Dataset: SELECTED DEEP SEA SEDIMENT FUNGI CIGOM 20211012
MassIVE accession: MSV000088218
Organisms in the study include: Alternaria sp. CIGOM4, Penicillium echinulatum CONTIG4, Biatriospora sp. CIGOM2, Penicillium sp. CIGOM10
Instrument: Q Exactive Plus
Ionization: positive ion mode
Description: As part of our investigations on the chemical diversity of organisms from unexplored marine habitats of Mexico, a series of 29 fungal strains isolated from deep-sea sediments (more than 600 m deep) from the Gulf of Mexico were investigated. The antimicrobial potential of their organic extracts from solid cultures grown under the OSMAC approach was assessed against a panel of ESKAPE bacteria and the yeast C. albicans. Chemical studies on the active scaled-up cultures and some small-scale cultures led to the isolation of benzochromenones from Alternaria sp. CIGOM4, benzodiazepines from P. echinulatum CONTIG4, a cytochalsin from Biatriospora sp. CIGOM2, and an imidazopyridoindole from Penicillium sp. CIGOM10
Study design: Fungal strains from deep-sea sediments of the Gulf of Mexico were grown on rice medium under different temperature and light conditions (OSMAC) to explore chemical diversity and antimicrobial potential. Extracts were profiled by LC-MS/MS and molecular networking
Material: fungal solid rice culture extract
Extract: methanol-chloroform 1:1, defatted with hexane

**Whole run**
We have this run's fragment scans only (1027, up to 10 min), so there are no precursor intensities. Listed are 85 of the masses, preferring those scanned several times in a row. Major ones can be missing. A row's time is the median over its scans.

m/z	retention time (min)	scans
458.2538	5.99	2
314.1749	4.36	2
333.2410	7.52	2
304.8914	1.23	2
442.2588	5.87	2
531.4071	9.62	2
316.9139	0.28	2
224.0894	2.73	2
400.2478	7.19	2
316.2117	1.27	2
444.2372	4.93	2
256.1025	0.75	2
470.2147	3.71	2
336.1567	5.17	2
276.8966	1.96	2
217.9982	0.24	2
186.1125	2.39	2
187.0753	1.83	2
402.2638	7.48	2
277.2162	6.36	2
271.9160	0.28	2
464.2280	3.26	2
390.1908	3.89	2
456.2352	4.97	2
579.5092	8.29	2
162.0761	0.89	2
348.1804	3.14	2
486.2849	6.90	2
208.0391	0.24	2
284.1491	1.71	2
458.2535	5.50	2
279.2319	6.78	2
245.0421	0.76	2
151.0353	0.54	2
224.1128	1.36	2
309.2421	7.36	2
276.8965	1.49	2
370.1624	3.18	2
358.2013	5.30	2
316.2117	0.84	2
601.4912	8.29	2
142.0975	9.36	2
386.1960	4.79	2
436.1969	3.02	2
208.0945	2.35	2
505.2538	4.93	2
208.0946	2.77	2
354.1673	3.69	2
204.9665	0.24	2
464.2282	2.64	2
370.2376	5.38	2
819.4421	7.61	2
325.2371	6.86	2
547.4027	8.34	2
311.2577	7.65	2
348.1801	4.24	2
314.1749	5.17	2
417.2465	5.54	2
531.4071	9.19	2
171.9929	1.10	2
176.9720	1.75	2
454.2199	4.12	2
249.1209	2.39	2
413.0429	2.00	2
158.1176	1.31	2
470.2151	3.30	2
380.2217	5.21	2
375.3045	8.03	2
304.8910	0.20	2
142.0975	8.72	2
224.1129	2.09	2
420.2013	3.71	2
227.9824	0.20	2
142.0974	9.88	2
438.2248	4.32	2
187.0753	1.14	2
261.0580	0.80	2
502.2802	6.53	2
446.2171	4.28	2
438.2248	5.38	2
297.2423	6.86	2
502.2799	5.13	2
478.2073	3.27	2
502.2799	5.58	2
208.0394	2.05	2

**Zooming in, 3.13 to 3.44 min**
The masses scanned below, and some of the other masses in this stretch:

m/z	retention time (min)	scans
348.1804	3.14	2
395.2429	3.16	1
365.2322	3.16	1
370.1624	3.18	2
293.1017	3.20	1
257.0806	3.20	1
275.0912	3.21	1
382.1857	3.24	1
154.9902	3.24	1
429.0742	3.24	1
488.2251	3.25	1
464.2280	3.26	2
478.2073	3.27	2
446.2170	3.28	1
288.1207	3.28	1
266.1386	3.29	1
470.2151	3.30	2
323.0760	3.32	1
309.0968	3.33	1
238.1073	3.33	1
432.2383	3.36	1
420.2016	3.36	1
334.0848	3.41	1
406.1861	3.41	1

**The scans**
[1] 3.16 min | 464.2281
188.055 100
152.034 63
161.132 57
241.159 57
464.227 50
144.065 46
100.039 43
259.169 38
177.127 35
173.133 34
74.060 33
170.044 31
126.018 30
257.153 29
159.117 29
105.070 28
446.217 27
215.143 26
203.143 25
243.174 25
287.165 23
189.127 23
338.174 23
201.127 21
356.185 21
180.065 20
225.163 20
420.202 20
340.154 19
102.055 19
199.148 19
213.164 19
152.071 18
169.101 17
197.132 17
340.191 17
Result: Composition C24H34NO8+; not identified further. Estimated probability 0.99.
Annotated peaks:
- 74.060 C3H8NO+
- 100.039 C4H6NO2+
- 102.055 C4H8NO2+
- 105.070 C8H9+
- 126.018 C5H4NO3+
- 144.065 C6H10NO3+
- 152.034 C7H6NO3+
- 152.071 C8H10NO2+
- 169.101 C13H13+
- 170.044 C7H8NO4+
- 177.127 C12H17O+
- 180.065 C9H10NO3+
- 188.055 C7H10NO5+
- 189.127 C13H17O+
- 197.132 C15H17+
- 199.148 C15H19+
- 201.127 C14H17O+
- 203.143 C14H19O+
- 213.164 C16H21+
- 215.143 C15H19O+
- 225.163 C17H21+
- 241.159 C17H21O+
- 243.174 C17H23O+
- 257.153 C17H21O2+
- 259.169 C17H23O2+
- 287.165 C18H23O3+ (C6H11NO5 lost)
- 338.174 C21H24NO3+
- 340.191 C21H26NO3+ (C3H8O5 lost)
- 356.185 C21H26NO4+ (C3H8O4 lost)
- 420.202 C22H30NO7+ (C2H4O lost)
- 446.217 C24H32NO7+ (H2O lost)
- 464.227 C24H34NO8+ (precursor)

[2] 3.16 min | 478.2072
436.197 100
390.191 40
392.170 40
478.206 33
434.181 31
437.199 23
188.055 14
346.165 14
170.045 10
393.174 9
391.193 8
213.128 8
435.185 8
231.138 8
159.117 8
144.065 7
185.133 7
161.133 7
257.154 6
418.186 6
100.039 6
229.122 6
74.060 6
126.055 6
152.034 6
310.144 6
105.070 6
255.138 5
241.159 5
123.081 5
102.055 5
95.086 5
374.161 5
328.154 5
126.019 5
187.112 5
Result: C24H32NO9+; most likely C24H31NO9 as [M+H]+. No structure assigned. Estimated probability 0.93.
Annotated peaks:
- 74.060 C3H8NO+
- 95.086 C7H11+
- 100.039 C4H6NO2+
- 102.055 C4H8NO2+
- 105.070 C8H9+
- 123.081 C8H11O+
- 126.019 C5H4NO3+
- 126.055 C6H8NO2+
- 144.065 C6H10NO3+
- 152.034 C7H6NO3+
- 170.045 C7H8NO4+
- 185.133 C14H17+
- 187.112 C13H15O+
- 188.055 C7H10NO5+
- 213.128 C15H17O+
- 229.122 C15H17O2+
- 231.138 C15H19O2+
- 241.159 C17H21O+
- 255.138 C17H19O2+
- 257.154 C17H21O2+
- 310.144 C19H20NO3+ (C5H12O6 lost)
- 328.154 C19H22NO4+ (C5H10O5 lost)
- 346.165 C19H24NO5+ (C5H8O4 lost)
- 374.161 C20H24NO6+ (C4H8O3 lost)
- 390.191 C21H28NO6+ (C3H4O3 lost)
- 392.170 C20H26NO7+ (C4H6O2 lost)
- 418.186 C22H28NO7+ (C2H4O2 lost)
- 434.181 C22H28NO8+ (C2H4O lost)
- 436.197 C22H30NO8+ (C2H2O lost)
- 478.206 C24H32NO9+ (precursor)

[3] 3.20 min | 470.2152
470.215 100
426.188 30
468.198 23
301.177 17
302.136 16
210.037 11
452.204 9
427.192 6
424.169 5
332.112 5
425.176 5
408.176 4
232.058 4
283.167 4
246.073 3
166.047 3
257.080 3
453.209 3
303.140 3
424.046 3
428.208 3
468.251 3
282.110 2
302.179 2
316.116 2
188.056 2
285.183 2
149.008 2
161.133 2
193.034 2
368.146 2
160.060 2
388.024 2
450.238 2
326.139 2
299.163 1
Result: C24H33NNaO7+; most likely C24H33NO7 as [M+Na]+. No structure assigned. Estimated probability 0.91.
Annotated peaks:
- 149.008 C4H5O6+
- 160.060 C6H10NO4+
- 166.047 C6H9NNaO3+
- 188.056 C7H10NO5+
- 193.034 C6H9O7+
- 210.037 C7H9NNaO5+
- 232.058 C10H11NNaO4+
- 246.073 C11H13NNaO4+
- 257.080 C15H13O4+
- 282.110 C15H17NNaO3+ (C9H16O4 lost)
- 283.167 C17H24NaO2+ (C7H9NO5 lost)
- 285.183 C17H26NaO2+ (C7H7NO5 lost)
- 299.163 C17H24NaO3+ (C7H9NO4 lost)
- 301.177 C17H26NaO3+ (C7H7NO4 lost)
- 302.136 C15H21NNaO4+ (C9H12O3 lost)
- 316.116 C15H19NNaO5+ (C9H14O2 lost)
- 326.139 C19H20NO4+
- 332.112 C17H18NO6+ (C7H15NaO lost)
- 426.188 C22H29NNaO6+ (C2H4O lost)
- 428.208 C24H30NO6+
- 452.204 C24H31NNaO6+ (H2O lost)
- 470.215 C24H33NNaO7+ (precursor)

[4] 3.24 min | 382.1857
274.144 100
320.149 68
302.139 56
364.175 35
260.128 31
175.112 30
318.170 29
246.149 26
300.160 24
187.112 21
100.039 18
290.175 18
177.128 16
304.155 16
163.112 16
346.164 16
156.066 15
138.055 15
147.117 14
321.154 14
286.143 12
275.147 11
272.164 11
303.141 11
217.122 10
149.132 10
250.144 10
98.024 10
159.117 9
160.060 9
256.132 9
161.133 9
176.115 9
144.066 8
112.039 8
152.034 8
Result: C19H28NO7+; most likely C19H27NO7 as [M+H]+. No structure assigned. Estimated probability 0.97.
Annotated peaks:
- 98.024 C4H4NO2+
- 100.039 C4H6NO2+
- 112.039 C5H6NO2+
- 138.055 C7H8NO2+
- 144.066 C6H10NO3+
- 147.117 C11H15+
- 149.132 C11H17+
- 152.034 C7H6NO3+
- 156.066 C7H10NO3+
- 160.060 C6H10NO4+
- 163.112 C11H15O+
- 175.112 C12H15O+
- 177.128 C12H17O+
- 187.112 C13H15O+ (C6H13NO6 lost)
- 217.122 C14H17O2+ (C5H11NO5 lost)
- 246.149 C15H20NO2+ (C4H8O5 lost)
- 250.144 C14H20NO3+ (C5H8O4 lost)
- 256.132 C16H18NO2+
- 260.128 C15H18NO3+ (C4H10O4 lost)
- 272.164 C17H22NO2+ (C2H6O5 lost)
- 274.144 C16H20NO3+ (C3H8O4 lost)
- 286.143 C17H20NO3+
- 290.175 C17H24NO3+ (C2H4O4 lost)
- 300.160 C18H22NO3+
- 302.139 C17H20NO4+
- 304.155 C17H22NO4+ (C2H6O3 lost)
- 318.170 C18H24NO4+ (CH2O2 + H2O lost)
- 320.149 C17H22NO5+ (C2H6O2 lost)
- 364.175 C19H26NO6+ (H2O lost)

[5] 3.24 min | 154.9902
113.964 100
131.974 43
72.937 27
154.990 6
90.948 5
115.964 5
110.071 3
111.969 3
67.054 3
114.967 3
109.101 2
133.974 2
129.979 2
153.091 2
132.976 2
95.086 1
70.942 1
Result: Reads as inorganic or metal-containing ion. Estimated probability 0.80.

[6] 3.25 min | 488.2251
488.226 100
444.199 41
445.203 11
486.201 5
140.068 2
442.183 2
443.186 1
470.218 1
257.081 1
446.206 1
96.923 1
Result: Tentative composition C24H35NNaO8+. A better scan would help confirm this. Estimated probability 0.84.
Annotated peaks:
- 140.068 C5H11NNaO2+
- 442.183 C22H29NNaO7+ (C2H6O lost)
- 444.199 C22H31NNaO7+ (C2H4O lost)
- 488.226 C24H35NNaO8+ (precursor)

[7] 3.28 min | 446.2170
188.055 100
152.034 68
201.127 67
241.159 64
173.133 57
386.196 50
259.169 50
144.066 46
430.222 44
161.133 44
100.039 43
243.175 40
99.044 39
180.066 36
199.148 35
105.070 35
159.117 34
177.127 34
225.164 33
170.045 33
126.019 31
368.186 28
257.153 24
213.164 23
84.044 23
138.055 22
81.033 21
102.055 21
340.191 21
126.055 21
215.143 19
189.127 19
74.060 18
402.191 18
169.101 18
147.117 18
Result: Composition C24H32NO7+; not identified further. Estimated probability 0.97.
Annotated peaks:
- 74.060 C3H8NO+
- 81.033 C5H5O+
- 84.044 C4H6NO+
- 99.044 C5H7O2+
- 100.039 C4H6NO2+
- 102.055 C4H8NO2+
- 105.070 C8H9+
- 126.019 C5H4NO3+
- 126.055 C6H8NO2+
- 138.055 C7H8NO2+
- 144.066 C6H10NO3+
- 147.117 C11H15+
- 152.034 C7H6NO3+
- 169.101 C13H13+
- 170.045 C7H8NO4+
- 177.127 C12H17O+
- 180.066 C9H10NO3+
- 188.055 C7H10NO5+
- 189.127 C13H17O+
- 199.148 C15H19+
- 201.127 C14H17O+
- 213.164 C16H21+
- 215.143 C15H19O+
- 225.164 C17H21+
- 241.159 C17H21O+
- 243.175 C17H23O+
- 257.153 C17H21O2+ (C7H11NO5 lost)
- 259.169 C17H23O2+ (C7H9NO5 lost)
- 340.191 C21H26NO3+ (C3H6O4 lost)
- 368.186 C22H26NO4+ (C2H6O3 lost)
- 386.196 C22H28NO5+ (C2H4O2 lost)
- 402.191 C22H28NO6+ (C2H4O lost)

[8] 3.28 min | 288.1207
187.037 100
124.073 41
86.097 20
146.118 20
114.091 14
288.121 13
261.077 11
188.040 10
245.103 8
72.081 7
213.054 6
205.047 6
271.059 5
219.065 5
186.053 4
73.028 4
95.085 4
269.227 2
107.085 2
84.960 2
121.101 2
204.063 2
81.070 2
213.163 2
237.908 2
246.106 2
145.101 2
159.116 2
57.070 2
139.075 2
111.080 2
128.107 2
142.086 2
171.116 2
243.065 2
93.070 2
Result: C14H19NNaO4+; most likely C14H19NO4 as [M+Na]+. No structure assigned. Estimated probability 0.72.
Annotated peaks:
- 72.081 C4H10N+
- 86.097 C5H12N+
- 114.091 C6H12NO+ (C8H7NaO3 lost)
- 124.073 C5H11NNaO+ (C9H8O3 lost)
- 146.118 C7H16NO2+ (C7H3NaO2 lost)
- 187.037 C9H8NaO3+ (C5H11NO lost)
- 205.047 C9H10NaO4+ (C5H9N lost)
- 219.065 C12H11O4+
- 288.121 C14H19NNaO4+ (precursor)

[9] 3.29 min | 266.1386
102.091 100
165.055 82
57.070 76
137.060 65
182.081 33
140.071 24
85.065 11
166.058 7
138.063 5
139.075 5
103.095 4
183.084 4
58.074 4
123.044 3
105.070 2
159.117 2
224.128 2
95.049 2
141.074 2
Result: Comes out with scan 8, and together they fit one molecule, C14H19NO4, as [M+Na]+ there and [M+H]+ here. That would make the ion C14H20NO4+.
Annotated peaks:
- 57.070 C4H9+
- 85.065 C5H9O+ (C9H11NO3 lost)
- 102.091 C5H12NO+ (C9H8O3 lost)
- 137.060 C8H9O2+ (C6H11NO2 lost)
- 139.075 C8H11O2+ (C6H9NO2 lost)
- 140.071 C7H10NO2+ (C7H10O2 lost)
- 165.055 C9H9O3+ (C5H11NO lost)
- 182.081 C9H12NO3+ (C5H8O lost)

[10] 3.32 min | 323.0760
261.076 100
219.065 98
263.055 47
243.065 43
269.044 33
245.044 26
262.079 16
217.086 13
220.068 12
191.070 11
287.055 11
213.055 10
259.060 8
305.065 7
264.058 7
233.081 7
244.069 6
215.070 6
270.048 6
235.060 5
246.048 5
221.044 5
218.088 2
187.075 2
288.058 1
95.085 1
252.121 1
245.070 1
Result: C15H15O8+; most likely C15H14O8 as [M+H]+. No structure assigned. Estimated probability 0.99.
Structure candidates for C15H14O8 [M+H]+, most likely first:
- COc1cc(O)c(C(=O)O)c(C2=CC(=O)OC2(C)CC(=O)O)c1 32%
- COc1cc(O)c2c(c1)C1(CC(=O)O)OC(=O)CC1(C)OC2=O 8%
- COc1cc(O)c2c(c1)C(=CC(=O)O)C(C)(CC(=O)O)OC2=O 6%
- something else 54%
Annotated peaks:
- 191.070 C11H11O3+ (C4H4O5 lost)
- 213.055 C13H9O3+ (C2H6O5 lost)
- 215.070 C13H11O3+ (C2H4O5 lost)
- 217.086 C13H13O3+ (C2H2O5 lost)
- 219.065 C12H11O4+ (C3H4O4 lost)
- 221.044 C11H9O5+ (C4H6O3 lost)
- 233.081 C13H13O4+ (C2H2O4 lost)
- 235.060 C12H11O5+ (C3H4O3 lost)
- 243.065 C14H11O4+ (CH4O4 lost)
- 245.044 C13H9O5+ (C2H6O3 lost)
- 259.060 C14H11O5+ (CH2O2 + H2O lost)
- 261.076 C14H13O5+ (CH2O3 lost)
- 263.055 C13H11O6+ (C2H4O2 lost)
- 269.044 C15H9O5+ (3 H2O lost)
- 287.055 C15H11O6+ (2 H2O lost)
- 305.065 C15H13O7+ (H2O lost)

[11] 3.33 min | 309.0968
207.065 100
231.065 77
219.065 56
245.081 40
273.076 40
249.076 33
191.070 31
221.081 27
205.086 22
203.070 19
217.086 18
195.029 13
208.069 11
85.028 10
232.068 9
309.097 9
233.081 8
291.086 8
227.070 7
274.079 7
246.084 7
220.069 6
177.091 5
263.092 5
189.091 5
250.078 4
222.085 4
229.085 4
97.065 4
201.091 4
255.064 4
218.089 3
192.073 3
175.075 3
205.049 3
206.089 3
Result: Composition C15H17O7+; not identified further. Estimated probability 1.00.
Annotated peaks:
- 85.028 C4H5O2+
- 177.091 C11H13O2+ (C4H4O5 lost)
- 189.091 C12H13O2+ (C3H4O5 lost)
- 191.070 C11H11O3+ (C4H6O4 lost)
- 195.029 C9H7O5+ (C6H10O2 lost)
- 203.070 C12H11O3+ (C3H6O4 lost)
- 205.086 C12H13O3+ (C3H4O4 lost)
- 207.065 C11H11O4+ (C4H6O3 lost)
- 217.086 C13H13O3+ (C2H4O4 lost)
- 219.065 C12H11O4+ (C3H6O3 lost)
- 221.081 C12H13O4+ (C3H4O3 lost)
- 227.070 C14H11O3+
- 229.085 C14H13O3+ (CH4O4 lost)
- 231.065 C13H11O4+ (C2H6O3 lost)
- 233.081 C13H13O4+ (C2H4O3 lost)
- 245.081 C14H13O4+ (CH2O2 + H2O lost)
- 249.076 C13H13O5+ (C2H4O2 lost)
- 263.092 C14H15O5+ (CH2O2 lost)
- 273.076 C15H13O5+ (2 H2O lost)
- 291.086 C15H15O6+ (H2O lost)
- 309.097 C15H17O7+ (precursor)

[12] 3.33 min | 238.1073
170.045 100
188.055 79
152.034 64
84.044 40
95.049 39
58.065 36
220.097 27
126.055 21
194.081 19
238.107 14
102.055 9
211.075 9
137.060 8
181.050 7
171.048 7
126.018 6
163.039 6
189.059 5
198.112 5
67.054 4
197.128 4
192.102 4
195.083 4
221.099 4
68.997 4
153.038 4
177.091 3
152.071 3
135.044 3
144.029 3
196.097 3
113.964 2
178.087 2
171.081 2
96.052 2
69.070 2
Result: C12H16NO4+; most likely C12H15NO4 as [M+H]+. No structure assigned. Estimated probability 0.94.
Annotated peaks:
- 58.065 C3H8N+ (C9H8O4 lost)
- 67.054 C5H7+ (C7H9NO4 lost)
- 84.044 C4H6NO+ (C8H10O3 lost)
- 95.049 C6H7O+ (C6H9NO3 lost)
- 102.055 C4H8NO2+ (C8H8O2 lost)
- 126.018 C5H4NO3+ (C7H12O lost)
- 126.055 C6H8NO2+ (C6H8O2 lost)
- 137.060 C8H9O2+ (C4H7NO2 lost)
- 152.034 C7H6NO3+ (C5H10O lost)
- 163.039 C9H7O3+ (C3H9NO lost)
- 170.045 C7H8NO4+ (C5H8 lost)
- 181.050 C9H9O4+ (C3H7N lost)
- 192.102 C11H14NO2+ (CH2O2 lost)
- 194.081 C10H12NO3+ (C2H4O lost)
- 220.097 C12H14NO3+ (H2O lost)
- 238.107 C12H16NO4+ (precursor)

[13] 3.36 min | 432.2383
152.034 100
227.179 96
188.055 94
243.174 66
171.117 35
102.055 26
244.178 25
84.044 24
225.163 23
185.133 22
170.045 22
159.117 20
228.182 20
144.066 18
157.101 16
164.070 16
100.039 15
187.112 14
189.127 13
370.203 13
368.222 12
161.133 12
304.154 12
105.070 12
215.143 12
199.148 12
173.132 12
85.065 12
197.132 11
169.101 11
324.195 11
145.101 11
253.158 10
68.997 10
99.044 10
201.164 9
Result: C24H34NO6+; most likely C24H33NO6 as [M+H]+. No structure assigned. Estimated probability 0.93.
Annotated peaks:
- 68.997 C3HO2+
- 84.044 C4H6NO+
- 85.065 C5H9O+
- 99.044 C5H7O2+
- 100.039 C4H6NO2+
- 102.055 C4H8NO2+
- 105.070 C8H9+
- 144.066 C6H10NO3+
- 145.101 C11H13+
- 152.034 C7H6NO3+
- 157.101 C12H13+
- 164.070 C9H10NO2+
- 169.101 C13H13+
- 170.045 C7H8NO4+
- 171.117 C13H15+
- 185.133 C14H17+
- 187.112 C13H15O+
- 188.055 C7H10NO5+
- 189.127 C13H17O+
- 197.132 C15H17+
- 199.148 C15H19+
- 201.164 C15H21+
- 215.143 C15H19O+
- 225.163 C17H21+
- 227.179 C17H23+
- 243.174 C17H23O+ (C7H11NO5 lost)
- 253.158 C18H21O+ (C6H13NO5 lost)
- 304.154 C17H22NO4+ (C7H12O2 lost)
- 324.195 C21H26NO2+ (C3H8O4 lost)
- 368.222 C23H30NO3+ (CH2O2 + H2O lost)

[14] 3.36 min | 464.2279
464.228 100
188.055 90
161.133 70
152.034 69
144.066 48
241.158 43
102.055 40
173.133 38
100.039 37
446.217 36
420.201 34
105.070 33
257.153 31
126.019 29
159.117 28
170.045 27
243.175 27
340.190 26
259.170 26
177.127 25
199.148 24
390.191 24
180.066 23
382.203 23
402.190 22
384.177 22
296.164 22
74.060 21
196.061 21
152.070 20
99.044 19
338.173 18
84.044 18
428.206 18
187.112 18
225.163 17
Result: Composition C24H34NO8+; not identified further. Estimated probability 0.99.
Annotated peaks:
- 74.060 C3H8NO+
- 84.044 C4H6NO+
- 99.044 C5H7O2+
- 100.039 C4H6NO2+
- 102.055 C4H8NO2+
- 105.070 C8H9+
- 126.019 C5H4NO3+
- 144.066 C6H10NO3+
- 152.034 C7H6NO3+
- 152.070 C8H10NO2+
- 170.045 C7H8NO4+
- 177.127 C12H17O+
- 180.066 C9H10NO3+
- 187.112 C13H15O+
- 188.055 C7H10NO5+
- 196.061 C9H10NO4+
- 199.148 C15H19+
- 225.163 C17H21+
- 241.158 C17H21O+
- 243.175 C17H23O+
- 257.153 C17H21O2+
- 259.170 C17H23O2+
- 296.164 C19H22NO2+ (C5H12O6 lost)
- 338.173 C18H26O6+•
- 340.190 C21H26NO3+ (C3H8O5 lost)
- 382.203 C23H28NO4+
- 384.177 C19H28O8+•
- 390.191 C21H28NO6+ (C3H6O2 lost)
- 402.190 C22H28NO6+ (C2H6O2 lost)
- 420.201 C22H30NO7+ (C2H4O lost)
- 428.206 C24H30NO6+ (2 H2O lost)
- 446.217 C24H32NO7+ (H2O lost)
- 464.228 C24H34NO8+ (precursor)

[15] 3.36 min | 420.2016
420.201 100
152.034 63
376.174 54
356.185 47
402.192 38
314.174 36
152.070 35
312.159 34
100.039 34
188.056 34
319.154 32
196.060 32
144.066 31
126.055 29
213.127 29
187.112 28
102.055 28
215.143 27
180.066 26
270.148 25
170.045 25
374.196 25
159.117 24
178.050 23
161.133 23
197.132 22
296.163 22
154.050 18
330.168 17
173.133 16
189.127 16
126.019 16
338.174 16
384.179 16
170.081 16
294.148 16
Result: C22H30NO7+; most likely C22H29NO7 as [M+H]+. No structure assigned. Estimated probability 0.94.
Annotated peaks:
- 100.039 C4H6NO2+
- 102.055 C4H8NO2+
- 126.019 C5H4NO3+
- 126.055 C6H8NO2+
- 144.066 C6H10NO3+
- 152.034 C7H6NO3+
- 152.070 C8H10NO2+
- 154.050 C7H8NO3+
- 170.045 C7H8NO4+
- 170.081 C8H12NO3+
- 178.050 C9H8NO3+
- 180.066 C9H10NO3+
- 187.112 C13H15O+
- 188.056 C7H10NO5+
- 189.127 C13H17O+
- 196.060 C9H10NO4+
- 197.132 C15H17+
- 213.127 C15H17O+
- 215.143 C15H19O+
- 294.148 C19H20NO2+
- 312.159 C19H22NO3+ (C3H8O4 lost)
- 314.174 C19H24NO3+ (C3H6O4 lost)
- 319.154 C18H23O5+ (C4H7NO2 lost)
- 330.168 C16H26O7+•
- 338.174 C21H24NO3+
- 356.185 C21H26NO4+ (CH2O2 + H2O lost)
- 374.196 C21H28NO5+ (CH2O2 lost)
- 402.192 C22H28NO6+ (H2O lost)
- 420.201 C22H30NO7+ (precursor)

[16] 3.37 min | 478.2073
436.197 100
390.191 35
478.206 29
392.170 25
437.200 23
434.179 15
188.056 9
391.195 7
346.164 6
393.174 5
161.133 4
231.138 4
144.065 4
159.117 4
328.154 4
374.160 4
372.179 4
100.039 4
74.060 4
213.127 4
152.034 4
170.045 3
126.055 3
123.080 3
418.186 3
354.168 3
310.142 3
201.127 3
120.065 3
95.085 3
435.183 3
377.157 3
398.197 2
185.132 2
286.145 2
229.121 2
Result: C24H32NO9+; most likely C24H31NO9 as [M+H]+. No structure assigned. Estimated probability 0.93.
Annotated peaks:
- 144.065 C6H10NO3+
- 188.056 C7H10NO5+
- 231.138 C15H19O2+
- 328.154 C19H22NO4+ (C5H10O5 lost)
- 346.164 C19H24NO5+ (C5H8O4 lost)
- 390.191 C21H28NO6+ (C3H4O3 lost)
- 392.170 C20H26NO7+ (C4H6O2 lost)
- 434.179 C22H28NO8+ (C2H4O lost)
- 436.197 C22H30NO8+ (C2H2O lost)
- 478.206 C24H32NO9+ (precursor)

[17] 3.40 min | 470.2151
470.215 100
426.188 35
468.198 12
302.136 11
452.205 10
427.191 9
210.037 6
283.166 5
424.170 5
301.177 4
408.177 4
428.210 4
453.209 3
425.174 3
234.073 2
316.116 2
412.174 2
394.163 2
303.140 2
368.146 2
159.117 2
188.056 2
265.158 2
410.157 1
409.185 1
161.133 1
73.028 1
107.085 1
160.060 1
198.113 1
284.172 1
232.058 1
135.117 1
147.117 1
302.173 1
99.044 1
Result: C24H33NNaO7+; most likely C24H33NO7 as [M+Na]+. No structure assigned. Estimated probability 0.93.
Annotated peaks:
- 73.028 C3H5O2+
- 188.056 C7H10NO5+
- 210.037 C7H9NNaO5+
- 234.073 C10H13NNaO4+
- 265.158 C19H21O+
- 301.177 C17H26NaO3+ (C7H7NO4 lost)
- 302.136 C15H21NNaO4+ (C9H12O3 lost)
- 316.116 C15H19NNaO5+ (C9H14O2 lost)
- 368.146 C19H23NNaO5+ (C5H10O2 lost)
- 394.163 C21H25NNaO5+ (C3H8O2 lost)
- 408.177 C22H27NNaO5+ (C2H6O2 lost)
- 410.157 C21H25NNaO6+ (C3H8O lost)
- 412.174 C21H27NNaO6+ (C3H6O lost)
- 426.188 C22H29NNaO6+ (C2H4O lost)
- 452.205 C24H31NNaO6+ (H2O lost)
- 470.215 C24H33NNaO7+ (precursor)

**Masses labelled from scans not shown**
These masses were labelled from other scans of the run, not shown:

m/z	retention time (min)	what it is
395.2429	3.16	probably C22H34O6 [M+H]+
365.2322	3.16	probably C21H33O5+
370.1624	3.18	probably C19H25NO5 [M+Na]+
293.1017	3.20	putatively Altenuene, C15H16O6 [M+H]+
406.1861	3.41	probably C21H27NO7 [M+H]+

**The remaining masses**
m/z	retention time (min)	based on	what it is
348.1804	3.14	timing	probably [M+H]+ of the molecule that gives 370.1624 (C19H25NO5)
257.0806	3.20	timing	probably [M+H-2H2O]+ of the molecule that gives 293.1017 (putatively Altenuene)
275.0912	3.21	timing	probably [M+H-H2O]+ of the molecule that gives 293.1017 (putatively Altenuene)
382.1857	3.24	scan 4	probably C19H27NO7 [M+H]+
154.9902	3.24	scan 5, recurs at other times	probably an inorganic or metal-containing ion (perhaps background, or a peak's tail)
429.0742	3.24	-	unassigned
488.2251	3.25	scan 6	tentatively C24H35NNaO8+
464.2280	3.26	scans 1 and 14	C24H34NO8+
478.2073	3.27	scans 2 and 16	probably C24H31NO9 [M+H]+
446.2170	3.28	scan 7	C24H32NO7+
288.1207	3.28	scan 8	probably C14H19NO4 [M+Na]+
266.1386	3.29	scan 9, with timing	probably [M+H]+ of the molecule that gives 288.1207 (C14H19NO4)
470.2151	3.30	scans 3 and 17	probably C24H33NO7 [M+Na]+
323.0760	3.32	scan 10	probably C15H14O8 [M+H]+
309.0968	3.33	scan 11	C15H17O7+
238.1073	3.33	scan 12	probably C12H15NO4 [M+H]+
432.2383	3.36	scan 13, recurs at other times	probably C24H33NO6 [M+H]+ (perhaps background, or a peak's tail)
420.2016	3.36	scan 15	probably C22H29NO7 [M+H]+
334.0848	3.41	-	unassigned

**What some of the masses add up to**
- At 3.18 min, 2 masses probably come from one molecule, C19H25NO5: 370.1624 [M+Na]+ and 348.1804 [M+H]+.
- At 3.20 min, 3 masses probably come from one molecule, putatively Altenuene (C15H16O6): 293.1017 [M+H]+, 275.0912 [M+H-H2O]+ and 257.0806 [M+H-2H2O]+.
- At 3.28 min, 2 masses probably come from one molecule, C14H19NO4: 288.1207 [M+Na]+ and 266.1386 [M+H]+.